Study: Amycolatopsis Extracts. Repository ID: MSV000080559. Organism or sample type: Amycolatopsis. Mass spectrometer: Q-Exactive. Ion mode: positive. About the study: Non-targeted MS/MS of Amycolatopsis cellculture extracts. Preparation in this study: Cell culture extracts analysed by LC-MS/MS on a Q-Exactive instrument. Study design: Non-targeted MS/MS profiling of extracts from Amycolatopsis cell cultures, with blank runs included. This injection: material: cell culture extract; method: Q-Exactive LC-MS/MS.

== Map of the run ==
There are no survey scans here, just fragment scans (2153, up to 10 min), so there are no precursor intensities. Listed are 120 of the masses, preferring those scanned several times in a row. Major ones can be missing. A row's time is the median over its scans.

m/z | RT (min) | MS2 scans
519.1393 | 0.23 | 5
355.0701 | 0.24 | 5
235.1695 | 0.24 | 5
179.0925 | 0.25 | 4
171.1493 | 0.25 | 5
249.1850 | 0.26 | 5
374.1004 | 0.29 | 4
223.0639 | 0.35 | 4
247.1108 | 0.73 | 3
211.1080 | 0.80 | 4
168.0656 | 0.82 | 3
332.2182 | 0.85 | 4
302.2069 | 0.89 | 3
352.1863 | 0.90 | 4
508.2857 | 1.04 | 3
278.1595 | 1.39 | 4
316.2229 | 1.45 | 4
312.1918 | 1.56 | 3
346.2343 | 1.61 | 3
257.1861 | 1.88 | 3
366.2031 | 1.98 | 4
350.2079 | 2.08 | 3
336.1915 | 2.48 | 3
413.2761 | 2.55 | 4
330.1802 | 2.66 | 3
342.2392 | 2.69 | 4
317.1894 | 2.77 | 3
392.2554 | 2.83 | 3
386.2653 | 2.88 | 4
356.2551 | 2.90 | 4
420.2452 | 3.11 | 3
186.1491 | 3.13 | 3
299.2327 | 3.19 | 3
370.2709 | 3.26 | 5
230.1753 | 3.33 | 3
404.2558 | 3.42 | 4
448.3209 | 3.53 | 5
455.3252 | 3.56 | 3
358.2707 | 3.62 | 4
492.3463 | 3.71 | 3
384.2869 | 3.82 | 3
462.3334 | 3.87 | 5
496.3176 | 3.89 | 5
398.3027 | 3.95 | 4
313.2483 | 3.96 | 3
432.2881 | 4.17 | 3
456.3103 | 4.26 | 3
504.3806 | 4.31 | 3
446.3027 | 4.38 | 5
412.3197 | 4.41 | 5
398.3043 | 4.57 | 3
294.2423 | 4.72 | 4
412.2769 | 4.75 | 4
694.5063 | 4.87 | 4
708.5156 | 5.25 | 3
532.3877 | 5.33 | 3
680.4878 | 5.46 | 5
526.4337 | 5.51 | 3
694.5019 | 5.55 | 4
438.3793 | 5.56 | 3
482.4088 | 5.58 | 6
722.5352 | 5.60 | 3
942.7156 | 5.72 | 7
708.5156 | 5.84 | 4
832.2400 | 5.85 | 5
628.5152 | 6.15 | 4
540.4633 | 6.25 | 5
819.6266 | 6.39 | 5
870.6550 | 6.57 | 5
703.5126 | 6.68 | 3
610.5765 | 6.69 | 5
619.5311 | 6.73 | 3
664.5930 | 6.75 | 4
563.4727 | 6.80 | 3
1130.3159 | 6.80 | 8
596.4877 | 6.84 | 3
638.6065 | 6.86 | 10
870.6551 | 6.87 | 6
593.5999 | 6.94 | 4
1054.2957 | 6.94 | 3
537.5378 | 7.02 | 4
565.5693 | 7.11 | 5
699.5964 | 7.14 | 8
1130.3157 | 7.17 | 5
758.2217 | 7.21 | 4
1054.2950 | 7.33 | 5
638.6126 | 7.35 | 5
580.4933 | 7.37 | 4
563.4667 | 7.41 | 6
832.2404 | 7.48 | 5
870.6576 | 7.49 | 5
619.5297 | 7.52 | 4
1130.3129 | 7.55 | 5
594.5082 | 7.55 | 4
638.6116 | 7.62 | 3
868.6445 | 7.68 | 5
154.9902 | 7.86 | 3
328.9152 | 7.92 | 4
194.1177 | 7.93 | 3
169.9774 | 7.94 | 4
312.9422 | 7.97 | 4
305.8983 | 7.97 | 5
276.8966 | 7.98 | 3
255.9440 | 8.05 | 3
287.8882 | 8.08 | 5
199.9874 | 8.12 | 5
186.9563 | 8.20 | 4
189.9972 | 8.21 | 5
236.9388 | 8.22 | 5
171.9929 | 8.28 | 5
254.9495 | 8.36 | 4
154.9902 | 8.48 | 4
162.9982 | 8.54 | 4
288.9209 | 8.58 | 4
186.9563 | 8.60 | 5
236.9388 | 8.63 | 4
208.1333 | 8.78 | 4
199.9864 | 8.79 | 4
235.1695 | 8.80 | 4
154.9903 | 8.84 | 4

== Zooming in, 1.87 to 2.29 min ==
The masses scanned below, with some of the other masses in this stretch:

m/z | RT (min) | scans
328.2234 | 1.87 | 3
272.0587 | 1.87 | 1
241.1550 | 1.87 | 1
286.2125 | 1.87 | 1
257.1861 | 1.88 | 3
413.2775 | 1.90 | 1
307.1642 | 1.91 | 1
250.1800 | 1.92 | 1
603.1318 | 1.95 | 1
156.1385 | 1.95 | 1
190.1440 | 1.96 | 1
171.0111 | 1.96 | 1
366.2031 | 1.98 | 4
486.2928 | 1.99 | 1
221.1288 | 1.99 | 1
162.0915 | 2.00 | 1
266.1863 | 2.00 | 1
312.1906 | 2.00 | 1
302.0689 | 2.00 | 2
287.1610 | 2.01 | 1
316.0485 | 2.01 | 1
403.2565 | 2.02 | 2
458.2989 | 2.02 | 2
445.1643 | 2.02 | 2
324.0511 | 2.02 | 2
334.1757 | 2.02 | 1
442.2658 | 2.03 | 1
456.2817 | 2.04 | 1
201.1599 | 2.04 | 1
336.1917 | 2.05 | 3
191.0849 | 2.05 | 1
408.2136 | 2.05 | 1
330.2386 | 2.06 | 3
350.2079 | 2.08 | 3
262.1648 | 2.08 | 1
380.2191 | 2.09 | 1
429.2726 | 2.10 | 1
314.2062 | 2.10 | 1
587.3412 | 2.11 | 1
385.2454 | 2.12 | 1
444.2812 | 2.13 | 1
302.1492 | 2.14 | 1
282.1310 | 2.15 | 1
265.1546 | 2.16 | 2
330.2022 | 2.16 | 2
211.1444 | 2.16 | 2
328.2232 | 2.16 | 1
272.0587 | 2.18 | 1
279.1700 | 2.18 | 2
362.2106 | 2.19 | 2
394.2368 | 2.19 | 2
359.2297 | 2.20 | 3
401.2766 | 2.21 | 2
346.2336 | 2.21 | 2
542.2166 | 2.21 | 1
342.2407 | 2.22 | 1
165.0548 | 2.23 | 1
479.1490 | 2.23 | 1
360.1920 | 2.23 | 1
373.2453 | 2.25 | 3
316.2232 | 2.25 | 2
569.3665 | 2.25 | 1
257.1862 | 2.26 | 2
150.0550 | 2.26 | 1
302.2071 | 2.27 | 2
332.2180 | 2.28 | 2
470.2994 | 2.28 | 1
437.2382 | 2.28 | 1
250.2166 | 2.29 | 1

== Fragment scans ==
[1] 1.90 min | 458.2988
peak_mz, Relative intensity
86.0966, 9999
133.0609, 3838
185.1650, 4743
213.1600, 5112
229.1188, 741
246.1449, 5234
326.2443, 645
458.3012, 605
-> C21H40N5O6+; most likely C21H39N5O6 as [M+H]+. No structure assigned.
Fragment ions:
  86.0966 C5H12N+
  133.0609 C4H9N2O3+
  185.1650 C10H21N2O+
  213.1600 C11H21N2O2+
  229.1188 C10H17N2O4+
  246.1449 C10H20N3O4+
  326.2443 C17H32N3O3+ (C4H8N2O3 lost)
  458.3012 precursor

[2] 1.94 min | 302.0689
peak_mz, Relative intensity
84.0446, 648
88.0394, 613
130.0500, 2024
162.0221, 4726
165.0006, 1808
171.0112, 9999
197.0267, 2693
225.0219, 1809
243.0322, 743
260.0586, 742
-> C12H16NO6S+; most likely C12H15NO6S as [M+H]+. No structure assigned.
Fragment ions:
  84.0446 C4H6NO+
  88.0394 C3H6NO2+
  130.0500 C5H8NO3+ (C7H8O3S lost)
  162.0221 C5H8NO3S+ (C7H8O3 lost)
  165.0006 C8H5O2S+ (C4H11NO4 lost)
  171.0112 C7H7O3S+ (C5H9NO3 lost)
  197.0267 C9H9O3S+ (C3H7NO3 lost)
  225.0219 C10H9O4S+ (C2H7NO2 lost)
  243.0322 C10H11O5S+ (C2H5NO lost)
  260.0586 C10H14NO5S+ (C2H2O lost)

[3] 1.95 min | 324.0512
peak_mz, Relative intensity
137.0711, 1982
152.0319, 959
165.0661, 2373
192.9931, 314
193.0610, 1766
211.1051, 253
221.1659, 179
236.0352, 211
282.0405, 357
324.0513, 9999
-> Comes out with scan 2, and together they fit one molecule, C12H15NO6S, as [M+H]+ there and [M+Na]+ here. So this ion is probably C12H15NNaO6S+.

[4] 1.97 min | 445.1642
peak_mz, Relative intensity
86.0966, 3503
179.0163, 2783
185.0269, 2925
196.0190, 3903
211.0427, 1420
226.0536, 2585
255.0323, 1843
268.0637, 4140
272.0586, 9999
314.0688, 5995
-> C19H29N2O8S+; most likely C19H28N2O8S as [M+H]+. No structure assigned.
Fragment ions:
  86.0966 C5H12N+
  179.0163 C9H7O2S+
  185.0269 C8H9O3S+
  196.0190 C9H8O3S+•
  211.0427 C10H11O3S+
  226.0536 C10H12NO3S+
  255.0323 C11H11O5S+ (C8H18N2O3 lost)
  268.0637 C12H14NO4S+ (C7H15NO4 lost)
  272.0586 C11H14NO5S+ (C8H15NO3 lost)
  314.0688 C13H16NO6S+ (C6H13NO2 lost)

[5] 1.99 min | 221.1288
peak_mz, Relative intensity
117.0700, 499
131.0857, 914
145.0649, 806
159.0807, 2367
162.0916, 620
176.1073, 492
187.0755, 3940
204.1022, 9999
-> Ion formula C12H17N2O2+; adduct and structure open.
Fragment ions:
  117.0700 C9H9+ (C3H8N2O2 lost)
  131.0857 C10H11+ (C2H6N2O2 lost)
  145.0649 C10H9O+ (C2H8N2O lost)
  159.0807 C11H11O+ (CH6N2O lost)
  162.0916 C10H12NO+ (C2H5NO lost)
  176.1073 C11H14NO+ (CH3NO lost)
  204.1022 C12H14NO2+ (NH3 lost)

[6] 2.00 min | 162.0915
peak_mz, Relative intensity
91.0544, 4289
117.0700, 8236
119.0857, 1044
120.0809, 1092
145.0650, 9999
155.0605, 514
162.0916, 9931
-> Ion formula C10H12NO+; adduct and structure open.
Fragment ions:
  91.0544 C7H7+ (C3H5NO lost)
  117.0700 C9H9+ (CH3NO lost)
  119.0857 C9H11+ (HNCO lost)
  120.0809 C8H10N+ (C2H2O lost)
  145.0650 C10H9O+ (NH3 lost)
  162.0916 precursor

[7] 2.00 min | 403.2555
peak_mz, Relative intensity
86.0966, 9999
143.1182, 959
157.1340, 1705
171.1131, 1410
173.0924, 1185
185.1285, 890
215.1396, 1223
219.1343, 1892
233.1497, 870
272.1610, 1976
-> Best ion formula, uncertain: C18H35N4O6+.
Fragment ions:
  86.0966 C5H12N+
  143.1182 C7H15N2O+
  157.1340 C8H17N2O+
  171.1131 C8H15N2O2+
  173.0924 C7H13N2O3+
  185.1285 C9H17N2O2+
  215.1396 C10H19N2O3+ (C8H16N2O3 lost)
  219.1343 C9H19N2O4+ (C9H16N2O2 lost)
  233.1497 C10H21N2O4+ (C8H14N2O2 lost)
  272.1610 C12H22N3O4+ (C6H13NO2 lost)

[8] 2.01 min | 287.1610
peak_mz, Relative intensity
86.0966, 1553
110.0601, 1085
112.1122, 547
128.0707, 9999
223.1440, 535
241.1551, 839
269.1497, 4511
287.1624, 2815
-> C13H23N2O5+; most likely C13H22N2O5 as [M+H]+. No structure assigned.
Fragment ions:
  86.0966 C5H12N+
  110.0601 C6H8NO+ (C7H15NO4 lost)
  112.1122 C7H14N+ (C6H9NO5 lost)
  128.0707 C6H10NO2+ (C7H13NO3 lost)
  223.1440 C12H19N2O2+ (CH2O2 + H2O lost)
  241.1551 C12H21N2O3+ (CH2O2 lost)
  269.1497 C13H21N2O4+ (H2O lost)
  287.1624 precursor

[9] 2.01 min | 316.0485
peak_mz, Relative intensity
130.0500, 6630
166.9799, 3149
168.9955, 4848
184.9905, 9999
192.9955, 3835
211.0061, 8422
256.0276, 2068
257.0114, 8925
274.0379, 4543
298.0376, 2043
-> C12H14NO7S+; most likely C12H13NO7S as [M+H]+. No structure assigned.
Fragment ions:
  130.0500 C5H8NO3+ (C7H6O4S lost)
  168.9955 C7H5O3S+ (C5H9NO4 lost)
  184.9905 C7H5O4S+ (C5H9NO3 lost)
  192.9955 C9H5O3S+ (C3H9NO4 lost)
  211.0061 C9H7O4S+ (C3H7NO3 lost)
  256.0276 C10H10NO5S+ (C2H4O2 lost)
  257.0114 C10H9O6S+ (C2H5NO lost)
  274.0379 C10H12NO6S+ (C2H2O lost)
  298.0376 C12H12NO6S+ (H2O lost)

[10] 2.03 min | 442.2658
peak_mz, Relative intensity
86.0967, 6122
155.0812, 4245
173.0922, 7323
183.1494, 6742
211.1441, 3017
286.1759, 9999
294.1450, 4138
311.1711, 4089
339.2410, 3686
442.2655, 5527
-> Best ion formula, uncertain: C20H36N5O6+.
Fragment ions:
  86.0967 C5H12N+
  155.0812 C7H11N2O2+
  173.0922 C7H13N2O3+
  183.1494 C10H19N2O+
  211.1441 C11H19N2O2+
  286.1759 C13H24N3O4+ (C7H12N2O2 lost)
  294.1450 C14H20N3O4+ (C6H16N2O2 lost)
  311.1711 C14H23N4O4+ (C6H13NO2 lost)
  442.2655 precursor

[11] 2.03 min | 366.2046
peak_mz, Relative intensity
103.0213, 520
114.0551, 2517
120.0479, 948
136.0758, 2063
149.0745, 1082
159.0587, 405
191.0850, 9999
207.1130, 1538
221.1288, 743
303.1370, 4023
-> C18H28N3O5+; most likely C18H27N3O5 as [M+H]+. No structure assigned. This scan alone may not settle the call.
Ranked candidates for C18H27N3O5 [M+H]+:
  Phe-Ile-Ser, CCC(C)C(NC(=O)C(N)Cc1ccccc1)C(=O)NC(CO)C(=O)O: 0.14
  Phe-Leu-Ser, CC(C)CC(NC(=O)C(N)Cc1ccccc1)C(=O)NC(CO)C(=O)O: 0.13
  something else: 0.73
Fragment ions:
  114.0551 C5H8NO2+
  136.0758 C8H10NO+
  191.0850 C15H11+
  207.1130 C11H15N2O2+ (C7H13NO3 lost)
  221.1288 C12H17N2O2+ (C6H11NO3 lost)

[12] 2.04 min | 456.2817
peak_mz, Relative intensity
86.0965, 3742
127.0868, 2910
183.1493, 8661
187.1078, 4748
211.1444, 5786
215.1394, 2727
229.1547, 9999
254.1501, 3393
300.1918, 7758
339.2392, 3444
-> Best ion formula, uncertain: C21H38N5O6+.
Fragment ions:
  86.0965 C5H12N+
  127.0868 C6H11N2O+
  183.1493 C10H19N2O+
  187.1078 C8H15N2O3+
  211.1444 C11H19N2O2+
  215.1394 C10H19N2O3+
  229.1547 C11H21N2O3+
  254.1501 C12H20N3O3+
  300.1918 C14H26N3O4+ (C7H12N2O2 lost)
  339.2392 C17H31N4O3+ (C4H7NO3 lost)

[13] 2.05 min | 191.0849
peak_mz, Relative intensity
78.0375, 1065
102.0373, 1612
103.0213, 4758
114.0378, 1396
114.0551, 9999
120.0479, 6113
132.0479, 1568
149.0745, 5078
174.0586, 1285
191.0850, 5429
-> Ion formula C7H15N2O2S+; adduct and structure open.
Fragment ions:
  78.0375 C2H8NS+ (C5H7NO2 lost)
  102.0373 C4H8NS+ (C3H7NO2 lost)
  103.0213 C4H7OS+ (C3H8N2O lost)
  114.0378 C5H8NS+ (C2H7NO2 lost)
  114.0551 C5H8NO2+ (C2H7NS lost)
  120.0479 C4H10NOS+ (C3H5NO lost)
  132.0479 C5H10NOS+ (C2H5NO lost)
  149.0745 C5H13N2OS+ (C2H2O lost)
  174.0586 C7H12NO2S+ (NH3 lost)
  191.0850 precursor

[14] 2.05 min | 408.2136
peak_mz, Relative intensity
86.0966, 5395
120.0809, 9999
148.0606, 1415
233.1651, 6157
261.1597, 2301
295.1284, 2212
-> C20H30N3O6+; most likely C20H29N3O6 as [M+H]+. No structure assigned.
Ranked candidates for C20H29N3O6 [M+H]+:
  Leu-Phe-Glu, CC(C)CC(N)C(=O)NC(Cc1ccccc1)C(=O)NC(CCC(=O)O)C(=O)O: 0.28
  Ile-Phe-Glu, CCC(C)C(N)C(=O)NC(Cc1ccccc1)C(=O)NC(CCC(=O)O)C(=O)O: 0.17
  something else: 0.55
Fragment ions:
  86.0966 C5H12N+
  120.0809 C8H10N+
  148.0606 C5H10NO4+
  233.1651 C14H21N2O+ (C6H9NO5 lost)
  261.1597 C15H21N2O2+ (C5H9NO4 lost)
  295.1284 C14H19N2O5+ (C6H11NO lost)

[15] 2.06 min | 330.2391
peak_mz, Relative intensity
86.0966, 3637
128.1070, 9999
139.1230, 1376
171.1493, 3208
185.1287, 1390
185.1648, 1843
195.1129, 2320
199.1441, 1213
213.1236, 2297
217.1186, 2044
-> C16H32N3O4+; most likely C16H31N3O4 as [M+H]+. No structure assigned.
Fragment ions:
  86.0966 C5H12N+
  128.1070 C7H14NO+
  139.1230 C8H15N2+ (C8H17NO4 lost)
  171.1493 C9H19N2O+ (C7H13NO3 lost)
  185.1287 C9H17N2O2+ (C7H15NO2 lost)
  185.1648 C10H21N2O+ (C6H11NO3 lost)
  199.1441 C10H19N2O2+ (C6H13NO2 lost)
  213.1236 C10H17N2O3+ (C6H15NO lost)
  217.1186 C9H17N2O4+ (C7H15N lost)

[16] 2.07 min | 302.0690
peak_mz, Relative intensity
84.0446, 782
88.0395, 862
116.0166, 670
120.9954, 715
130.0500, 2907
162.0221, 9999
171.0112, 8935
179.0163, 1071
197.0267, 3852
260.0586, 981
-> C12H16NO6S+; most likely C12H15NO6S as [M+H]+. No structure assigned. Likely class: Carboxylic acids and derivatives.
Fragment ions:
  84.0446 C4H6NO+
  88.0395 C3H6NO2+
  116.0166 C4H6NOS+ (C8H10O5 lost)
  120.9954 C3H5O3S+ (C9H11NO3 lost)
  130.0500 C5H8NO3+ (C7H8O3S lost)
  162.0221 C5H8NO3S+ (C7H8O3 lost)
  171.0112 C7H7O3S+ (C5H9NO3 lost)
  179.0163 C9H7O2S+ (C3H9NO4 lost)
  197.0267 C9H9O3S+ (C3H7NO3 lost)
  260.0586 C10H14NO5S+ (C2H2O lost)

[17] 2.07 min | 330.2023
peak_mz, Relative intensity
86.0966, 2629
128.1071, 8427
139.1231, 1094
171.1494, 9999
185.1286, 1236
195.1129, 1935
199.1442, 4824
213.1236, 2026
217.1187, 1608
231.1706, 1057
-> C15H28N3O5+; most likely C15H27N3O5 as [M+H]+. No structure assigned.
Fragment ions:
  86.0966 C5H12N+
  128.1071 C7H14NO+
  139.1231 C8H15N2+ (C7H13NO5 lost)
  171.1494 C9H19N2O+ (C6H9NO4 lost)
  185.1286 C9H17N2O2+ (C6H11NO3 lost)
  195.1129 C10H15N2O2+ (C5H13NO3 lost)
  199.1442 C10H19N2O2+ (C5H9NO3 lost)
  213.1236 C10H17N2O3+ (C5H11NO2 lost)
  217.1187 C9H17N2O4+ (C6H11NO lost)
  231.1706 C11H23N2O3+ (C4H5NO2 lost)

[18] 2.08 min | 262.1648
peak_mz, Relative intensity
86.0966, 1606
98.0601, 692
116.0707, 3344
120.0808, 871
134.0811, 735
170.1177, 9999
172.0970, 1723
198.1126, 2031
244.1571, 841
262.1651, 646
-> Ion formula C12H24NO5+; adduct and structure open.
Fragment ions:
  86.0966 C5H12N+ (C7H12O5 lost)
  98.0601 C5H8NO+ (C7H16O4 lost)
  116.0707 C5H10NO2+ (C7H14O3 lost)
  120.0808 C8H10N+
  134.0811 C5H12NO3+ (C7H12O2 lost)
  170.1177 C9H16NO2+ (C3H8O3 lost)
  172.0970 C8H14NO3+ (C4H10O2 lost)
  198.1126 C10H16NO3+
  262.1651 precursor

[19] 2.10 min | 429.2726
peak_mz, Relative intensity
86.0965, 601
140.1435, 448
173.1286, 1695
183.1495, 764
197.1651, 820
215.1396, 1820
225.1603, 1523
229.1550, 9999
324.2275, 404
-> C20H37N4O6+; most likely C20H36N4O6 as [M+H]+. No structure assigned.
Ranked candidates for C20H36N4O6 [M+H]+:
  CCC(C)C(NC(=O)C1CCCN1C(=O)C(NC(=O)C(N)C(C)O)C(C)C)C(=O)O (in silico): 0.07
  CC(C)CC(NC(=O)C1CCCN1C(=O)C(NC(=O)C(N)C(C)O)C(C)C)C(=O)O (in silico): 0.06
  something else: 0.87
Fragment ions:
  86.0965 C5H12N+
  140.1435 C9H18N+
  173.1286 C8H17N2O2+
  183.1495 C10H19N2O+
  197.1651 C11H21N2O+
  215.1396 C10H19N2O3+
  225.1603 C12H21N2O2+
  229.1550 C11H21N2O3+
  324.2275 C17H30N3O3+ (C3H7NO3 lost)

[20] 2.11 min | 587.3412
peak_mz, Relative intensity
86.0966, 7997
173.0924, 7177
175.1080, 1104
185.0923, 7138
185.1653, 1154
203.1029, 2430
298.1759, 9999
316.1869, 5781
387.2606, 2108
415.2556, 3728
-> Best ion formula, uncertain: C26H47N6O9+.
Ranked candidates for C26H46N6O9 [M+H]+:
  CCC(C)C(NC(=O)C(NC(=O)C(N)C(C)O)C(C)O)C(=O)NCC(=O)N1CCCC1C(=O)NC(C(=O)O)C(C)C (in silico): 0.08
  CC(C)CC(N)C(=O)NCC(=O)NC(C(=O)N1CCCC1C(=O)NC(C(=O)NC(C(=O)O)C(C)C)C(C)O)C(C)O (in silico): 0.04
  something else: 0.88
Fragment ions:
  86.0966 C5H12N+
  173.0924 C7H13N2O3+
  175.1080 C7H15N2O3+
  185.0923 C8H13N2O3+
  185.1653 C10H21N2O+
  203.1029 C8H15N2O4+
  298.1759 C14H24N3O4+
  316.1869 C14H26N3O5+
  387.2606 C18H35N4O5+
  415.2556 C19H35N4O6+ (C7H12N2O3 lost)

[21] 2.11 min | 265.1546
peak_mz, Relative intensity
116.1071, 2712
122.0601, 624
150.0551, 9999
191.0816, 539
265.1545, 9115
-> C14H21N2O3+; most likely C14H20N2O3 as [M+H]+. No structure assigned.
Fragment ions:
  116.1071 C6H14NO+ (C8H7NO2 lost)
  122.0601 C7H8NO+ (C7H13NO2 lost)
  150.0551 C8H8NO2+ (C6H13NO lost)
  191.0816 C10H11N2O2+ (C4H10O lost)
  265.1545 precursor

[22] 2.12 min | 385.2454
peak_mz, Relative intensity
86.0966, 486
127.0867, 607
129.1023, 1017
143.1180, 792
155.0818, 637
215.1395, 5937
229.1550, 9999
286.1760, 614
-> C18H33N4O5+; most likely C18H32N4O5 as [M+H]+. No structure assigned.
Ranked candidates for C18H32N4O5 [M+H]+:
  CC(C)CC(NC(=O)C1CCCN1C(=O)CNC(=O)C(N)C(C)C)C(=O)O (in silico): 0.06
  CCC(C)C(NC(=O)C1CCCN1C(=O)CNC(=O)C(N)C(C)C)C(=O)O (in silico): 0.05
  something else: 0.89
Fragment ions:
  86.0966 C5H12N+
  127.0867 C6H11N2O+
  129.1023 C6H13N2O+
  143.1180 C7H15N2O+
  155.0818 C7H11N2O2+
  215.1395 C10H19N2O3+ (C8H14N2O2 lost)
  229.1550 C11H21N2O3+ (C7H12N2O2 lost)
  286.1760 C13H24N3O4+ (C5H9NO lost)

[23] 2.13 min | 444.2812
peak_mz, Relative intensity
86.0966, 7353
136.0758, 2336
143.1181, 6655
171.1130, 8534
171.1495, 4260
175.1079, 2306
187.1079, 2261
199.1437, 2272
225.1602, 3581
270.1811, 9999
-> Best ion formula, uncertain: C20H38N5O6+.
Fragment ions:
  86.0966 C5H12N+
  136.0758 C8H10NO+
  143.1181 C7H15N2O+
  171.1130 C8H15N2O2+
  171.1495 C9H19N2O+
  175.1079 C7H15N2O3+
  187.1079 C8H15N2O3+
  199.1437 C10H19N2O2+
  225.1602 C12H21N2O2+
  270.1811 C13H24N3O3+ (C7H14N2O3 lost)

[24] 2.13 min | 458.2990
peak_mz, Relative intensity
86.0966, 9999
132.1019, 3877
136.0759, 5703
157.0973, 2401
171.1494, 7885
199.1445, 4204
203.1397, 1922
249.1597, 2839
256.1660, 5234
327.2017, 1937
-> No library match. Formula: undetermined. Fragments with one fitting formula: 171.1494 C9H19N2O+, 157.0973 C7H13N2O2+, 136.0759 C8H10NO+, 86.0966 C5H12N+. Possible markers: 136.0759 (tyrosine immonium), 86.0966 (leucine or isoleucine immonium).

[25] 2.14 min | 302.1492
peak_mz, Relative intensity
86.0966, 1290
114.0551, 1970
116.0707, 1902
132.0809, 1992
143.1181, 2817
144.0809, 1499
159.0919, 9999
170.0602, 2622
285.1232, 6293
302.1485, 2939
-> C16H19N3O3, [M+H]+: trp-pro or an isomer (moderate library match). NC(Cc1c[nH]c2ccccc12)C(=O)N1CCCC1C(=O)O.
Fragment ions:
  132.0809 C9H10N+ (C7H10N2O3 lost)
  144.0809 C10H10N+ (C6H10N2O3 lost)
  159.0919 C10H11N2+ (C6H9NO3 lost)
  170.0602 C11H8NO+ (C5H12N2O2 lost)
  285.1232 C16H17N2O3+ (NH3 lost)
  302.1485 precursor

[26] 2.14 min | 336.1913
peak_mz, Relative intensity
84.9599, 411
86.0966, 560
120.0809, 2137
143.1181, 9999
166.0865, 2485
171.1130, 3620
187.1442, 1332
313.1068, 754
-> C17H26N3O4+; most likely C17H25N3O4 as [M+H]+. No structure assigned.
Ranked candidates for C17H25N3O4 [M+H]+:
  Gly-Leu-Phe, CC(C)CC(NC(=O)CN)C(=O)NC(Cc1ccccc1)C(=O)O: 0.20
  Leu-Gly-Phe, CC(C)CC(N)C(=O)NCC(=O)NC(Cc1ccccc1)C(=O)O: 0.05
  Val-Ala-Phe, CC(NC(=O)C(N)C(C)C)C(=O)NC(Cc1ccccc1)C(=O)O: 0.04
  something else: 0.71
Fragment ions:
  86.0966 C5H12N+
  120.0809 C8H10N+
  143.1181 C7H15N2O+ (C10H11NO3 lost)
  166.0865 C9H12NO2+ (C8H14N2O2 lost)
  171.1130 C8H15N2O2+ (C9H11NO2 lost)
  187.1442 C9H19N2O2+ (C8H7NO2 lost)

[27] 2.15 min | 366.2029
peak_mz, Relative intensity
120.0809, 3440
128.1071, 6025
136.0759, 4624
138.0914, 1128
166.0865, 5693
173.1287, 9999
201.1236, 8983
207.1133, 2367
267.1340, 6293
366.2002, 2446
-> C18H28N3O5+; most likely C18H27N3O5 as [M+H]+. No structure assigned. Likely class: Polypeptides.
Ranked candidates for C18H27N3O5 [M+H]+:
  Val-Thr-Phe, CC(C)C(N)C(=O)NC(C(=O)NC(Cc1ccccc1)C(=O)O)C(C)O: 0.44
  something else: 0.56
Fragment ions:
  120.0809 C8H10N+
  128.1071 C7H14NO+
  136.0759 C8H10NO+
  138.0914 C8H12NO+
  166.0865 C9H12NO2+
  173.1287 C8H17N2O2+ (C10H11NO3 lost)
  201.1236 C9H17N2O3+ (C9H11NO2 lost)
  207.1133 C11H15N2O2+ (C7H13NO3 lost)
  267.1340 C13H19N2O4+ (C5H9NO lost)
  366.2002 precursor

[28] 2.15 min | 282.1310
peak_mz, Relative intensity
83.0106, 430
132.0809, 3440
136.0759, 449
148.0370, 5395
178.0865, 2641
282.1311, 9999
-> Best ion formula, uncertain: C12H21NNaO5+.
Fragment ions:
  83.0106 C2H4NaO2+ (C10H17NO3 lost)
  132.0809 C9H10N+
  136.0759 C8H10NO+
  148.0370 C6H7NNaO2+ (C6H14O3 lost)
  178.0865 C10H12NO2+
  282.1311 precursor

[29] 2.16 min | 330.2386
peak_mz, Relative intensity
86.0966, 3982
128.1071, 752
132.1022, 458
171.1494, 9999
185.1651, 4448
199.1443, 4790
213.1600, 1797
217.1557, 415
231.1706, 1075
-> C16H32N3O4+; most likely C16H31N3O4 as [M+H]+. No structure assigned.
Ranked candidates for C16H31N3O4 [M+H]+:
  Leu-Val-Val, CC(C)CC(N)C(=O)NC(C(=O)NC(C(=O)O)C(C)C)C(C)C: 0.08
  Ile-Val-Val, CCC(C)C(N)C(=O)NC(C(=O)NC(C(=O)O)C(C)C)C(C)C: 0.04
  something else: 0.88
Fragment ions:
  86.0966 C5H12N+
  128.1071 C7H14NO+
  132.1022 C6H14NO2+ (C10H18N2O2 lost)
  171.1494 C9H19N2O+ (C7H13NO3 lost)
  185.1651 C10H21N2O+ (C6H11NO3 lost)
  199.1443 C10H19N2O2+ (C6H13NO2 lost)
  213.1600 C11H21N2O2+ (C5H11NO2 lost)
  217.1557 C10H21N2O3+ (C6H11NO lost)
  231.1706 C11H23N2O3+ (C5H9NO lost)

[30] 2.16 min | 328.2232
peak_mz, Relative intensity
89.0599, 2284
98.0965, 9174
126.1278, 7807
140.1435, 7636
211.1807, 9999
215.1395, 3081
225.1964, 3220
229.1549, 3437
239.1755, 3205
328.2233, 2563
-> Ion formula C16H30N3O4+; adduct and structure open.
Fragment ions:
  98.0965 C6H12N+
  126.1278 C8H16N+
  140.1435 C9H18N+ (C7H12N2O4 lost)
  211.1807 C12H23N2O+ (C4H7NO3 lost)
  215.1395 C10H19N2O3+ (C6H11NO lost)
  225.1964 C13H25N2O+ (C3H5NO3 lost)
  229.1549 C11H21N2O3+ (C5H9NO lost)
  239.1755 C13H23N2O2+ (C3H7NO2 lost)
  328.2233 precursor

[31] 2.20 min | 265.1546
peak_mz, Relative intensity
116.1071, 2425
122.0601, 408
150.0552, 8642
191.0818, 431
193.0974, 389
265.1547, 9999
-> Ion formula C14H21N2O3+; adduct and structure open.
Fragment ions:
  116.1071 C6H14NO+ (C8H7NO2 lost)
  122.0601 C7H8NO+ (C7H13NO2 lost)
  150.0552 C8H8NO2+ (C6H13NO lost)
  191.0818 C10H11N2O2+ (C4H10O lost)
  193.0974 C10H13N2O2+ (C4H8O lost)
  265.1547 precursor

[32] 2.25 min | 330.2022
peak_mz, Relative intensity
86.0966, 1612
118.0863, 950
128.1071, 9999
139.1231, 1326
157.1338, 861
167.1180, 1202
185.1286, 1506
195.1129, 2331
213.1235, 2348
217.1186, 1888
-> C15H28N3O5+; most likely C15H27N3O5 as [M+H]+. No structure assigned. Likely class: Carboxylic acids and derivatives.
Fragment ions:
  86.0966 C5H12N+
  118.0863 C5H12NO2+
  128.1071 C7H14NO+
  139.1231 C8H15N2+ (C7H13NO5 lost)
  157.1338 C8H17N2O+ (C7H11NO4 lost)
  167.1180 C9H15N2O+ (C6H13NO4 lost)
  185.1286 C9H17N2O2+ (C6H11NO3 lost)
  195.1129 C10H15N2O2+ (C5H13NO3 lost)
  213.1235 C10H17N2O3+ (C5H11NO2 lost)
  217.1186 C9H17N2O4+ (C6H11NO lost)

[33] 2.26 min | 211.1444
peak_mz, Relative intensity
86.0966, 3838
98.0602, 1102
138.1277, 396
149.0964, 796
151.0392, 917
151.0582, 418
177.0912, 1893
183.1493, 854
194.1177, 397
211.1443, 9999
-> Ion formula C11H19N2O2+; adduct and structure open. Likely class: Carboxylic acids and derivatives. May be an in-source fragment.
Fragment ions:
  86.0966 C5H12N+ (C6H7NO2 lost)
  98.0602 C5H8NO+ (C6H11NO lost)
  138.1277 C9H16N+ (C2H3NO2 lost)
  149.0964 C10H13O+ (CH6N2O lost)
  183.1493 C10H19N2O+ (CO lost)
  194.1177 C11H16NO2+ (NH3 lost)
  211.1443 precursor

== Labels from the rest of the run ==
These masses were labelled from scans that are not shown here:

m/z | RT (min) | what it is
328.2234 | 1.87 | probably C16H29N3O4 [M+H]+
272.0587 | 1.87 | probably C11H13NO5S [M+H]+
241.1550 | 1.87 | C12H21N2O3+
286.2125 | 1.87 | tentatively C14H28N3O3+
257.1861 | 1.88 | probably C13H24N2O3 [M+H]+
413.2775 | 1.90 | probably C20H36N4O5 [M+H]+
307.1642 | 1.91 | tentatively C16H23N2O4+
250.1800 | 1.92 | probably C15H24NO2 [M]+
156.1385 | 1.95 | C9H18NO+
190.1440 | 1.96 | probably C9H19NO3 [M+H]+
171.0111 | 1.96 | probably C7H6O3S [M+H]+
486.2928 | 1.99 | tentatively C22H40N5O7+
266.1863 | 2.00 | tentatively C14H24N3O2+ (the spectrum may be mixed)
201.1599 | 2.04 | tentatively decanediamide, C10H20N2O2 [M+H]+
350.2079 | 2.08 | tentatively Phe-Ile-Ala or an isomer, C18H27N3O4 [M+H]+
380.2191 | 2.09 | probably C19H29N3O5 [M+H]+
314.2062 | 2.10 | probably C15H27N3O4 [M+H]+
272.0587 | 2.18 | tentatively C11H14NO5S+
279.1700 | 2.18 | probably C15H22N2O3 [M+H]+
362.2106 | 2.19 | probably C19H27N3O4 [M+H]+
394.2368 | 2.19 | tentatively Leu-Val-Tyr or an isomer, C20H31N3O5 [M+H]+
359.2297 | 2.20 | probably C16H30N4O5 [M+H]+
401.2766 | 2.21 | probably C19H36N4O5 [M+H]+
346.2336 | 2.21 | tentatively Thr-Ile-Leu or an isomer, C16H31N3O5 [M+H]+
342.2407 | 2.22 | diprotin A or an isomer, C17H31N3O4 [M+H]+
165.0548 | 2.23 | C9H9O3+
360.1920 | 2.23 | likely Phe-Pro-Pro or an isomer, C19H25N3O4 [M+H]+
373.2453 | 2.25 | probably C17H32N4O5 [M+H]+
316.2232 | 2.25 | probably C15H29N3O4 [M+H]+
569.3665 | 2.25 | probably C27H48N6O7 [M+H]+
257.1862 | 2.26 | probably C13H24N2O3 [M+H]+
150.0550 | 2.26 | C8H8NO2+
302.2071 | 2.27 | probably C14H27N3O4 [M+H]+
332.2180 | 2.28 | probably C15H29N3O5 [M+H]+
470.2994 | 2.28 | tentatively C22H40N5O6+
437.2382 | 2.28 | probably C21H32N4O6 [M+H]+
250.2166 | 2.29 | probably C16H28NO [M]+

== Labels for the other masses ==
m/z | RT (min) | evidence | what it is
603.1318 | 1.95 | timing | probably [2M+H]+ of the molecule that gives 302.0689 (C12H15NO6S)
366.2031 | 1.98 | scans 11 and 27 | probably C18H27N3O5 [M+H]+
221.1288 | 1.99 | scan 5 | C12H17N2O2+
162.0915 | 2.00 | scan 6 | C10H12NO+
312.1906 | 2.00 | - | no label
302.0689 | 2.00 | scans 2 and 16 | probably C12H15NO6S [M+H]+
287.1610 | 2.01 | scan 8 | probably C13H22N2O5 [M+H]+
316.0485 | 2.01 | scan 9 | probably C12H13NO7S [M+H]+
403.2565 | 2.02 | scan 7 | tentatively C18H35N4O6+
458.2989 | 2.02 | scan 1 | probably C21H39N5O6 [M+H]+
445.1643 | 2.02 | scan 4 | probably C19H28N2O8S [M+H]+
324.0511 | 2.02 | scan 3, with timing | probably [M+Na]+ of the molecule that gives 302.0689 (C12H15NO6S)
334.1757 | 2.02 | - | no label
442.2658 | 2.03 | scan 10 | tentatively C20H36N5O6+
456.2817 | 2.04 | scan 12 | tentatively C21H38N5O6+
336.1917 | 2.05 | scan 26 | probably C17H25N3O4 [M+H]+
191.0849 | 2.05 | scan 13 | C7H15N2O2S+
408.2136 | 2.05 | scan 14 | probably C20H29N3O6 [M+H]+
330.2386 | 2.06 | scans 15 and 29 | probably C16H31N3O4 [M+H]+
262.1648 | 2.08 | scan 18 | C12H24NO5+
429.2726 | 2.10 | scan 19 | probably C20H36N4O6 [M+H]+
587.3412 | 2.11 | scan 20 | tentatively C26H47N6O9+
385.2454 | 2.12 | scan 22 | probably C18H32N4O5 [M+H]+
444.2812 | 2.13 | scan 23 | tentatively C20H38N5O6+
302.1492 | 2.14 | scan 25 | tentatively trp-pro or an isomer, C16H19N3O3 [M+H]+
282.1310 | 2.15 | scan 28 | tentatively C12H21NNaO5+
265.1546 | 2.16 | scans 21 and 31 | probably C14H20N2O3 [M+H]+
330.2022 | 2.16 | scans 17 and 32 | probably C15H27N3O5 [M+H]+
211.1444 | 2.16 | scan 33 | C11H19N2O2+
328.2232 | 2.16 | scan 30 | C16H30N3O4+
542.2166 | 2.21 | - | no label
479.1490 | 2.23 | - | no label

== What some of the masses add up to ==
- At 2.00 min, 3 masses probably come from one molecule, C12H15NO6S: 302.0689 [M+H]+, 324.0511 [M+Na]+ and 603.1318 [2M+H]+.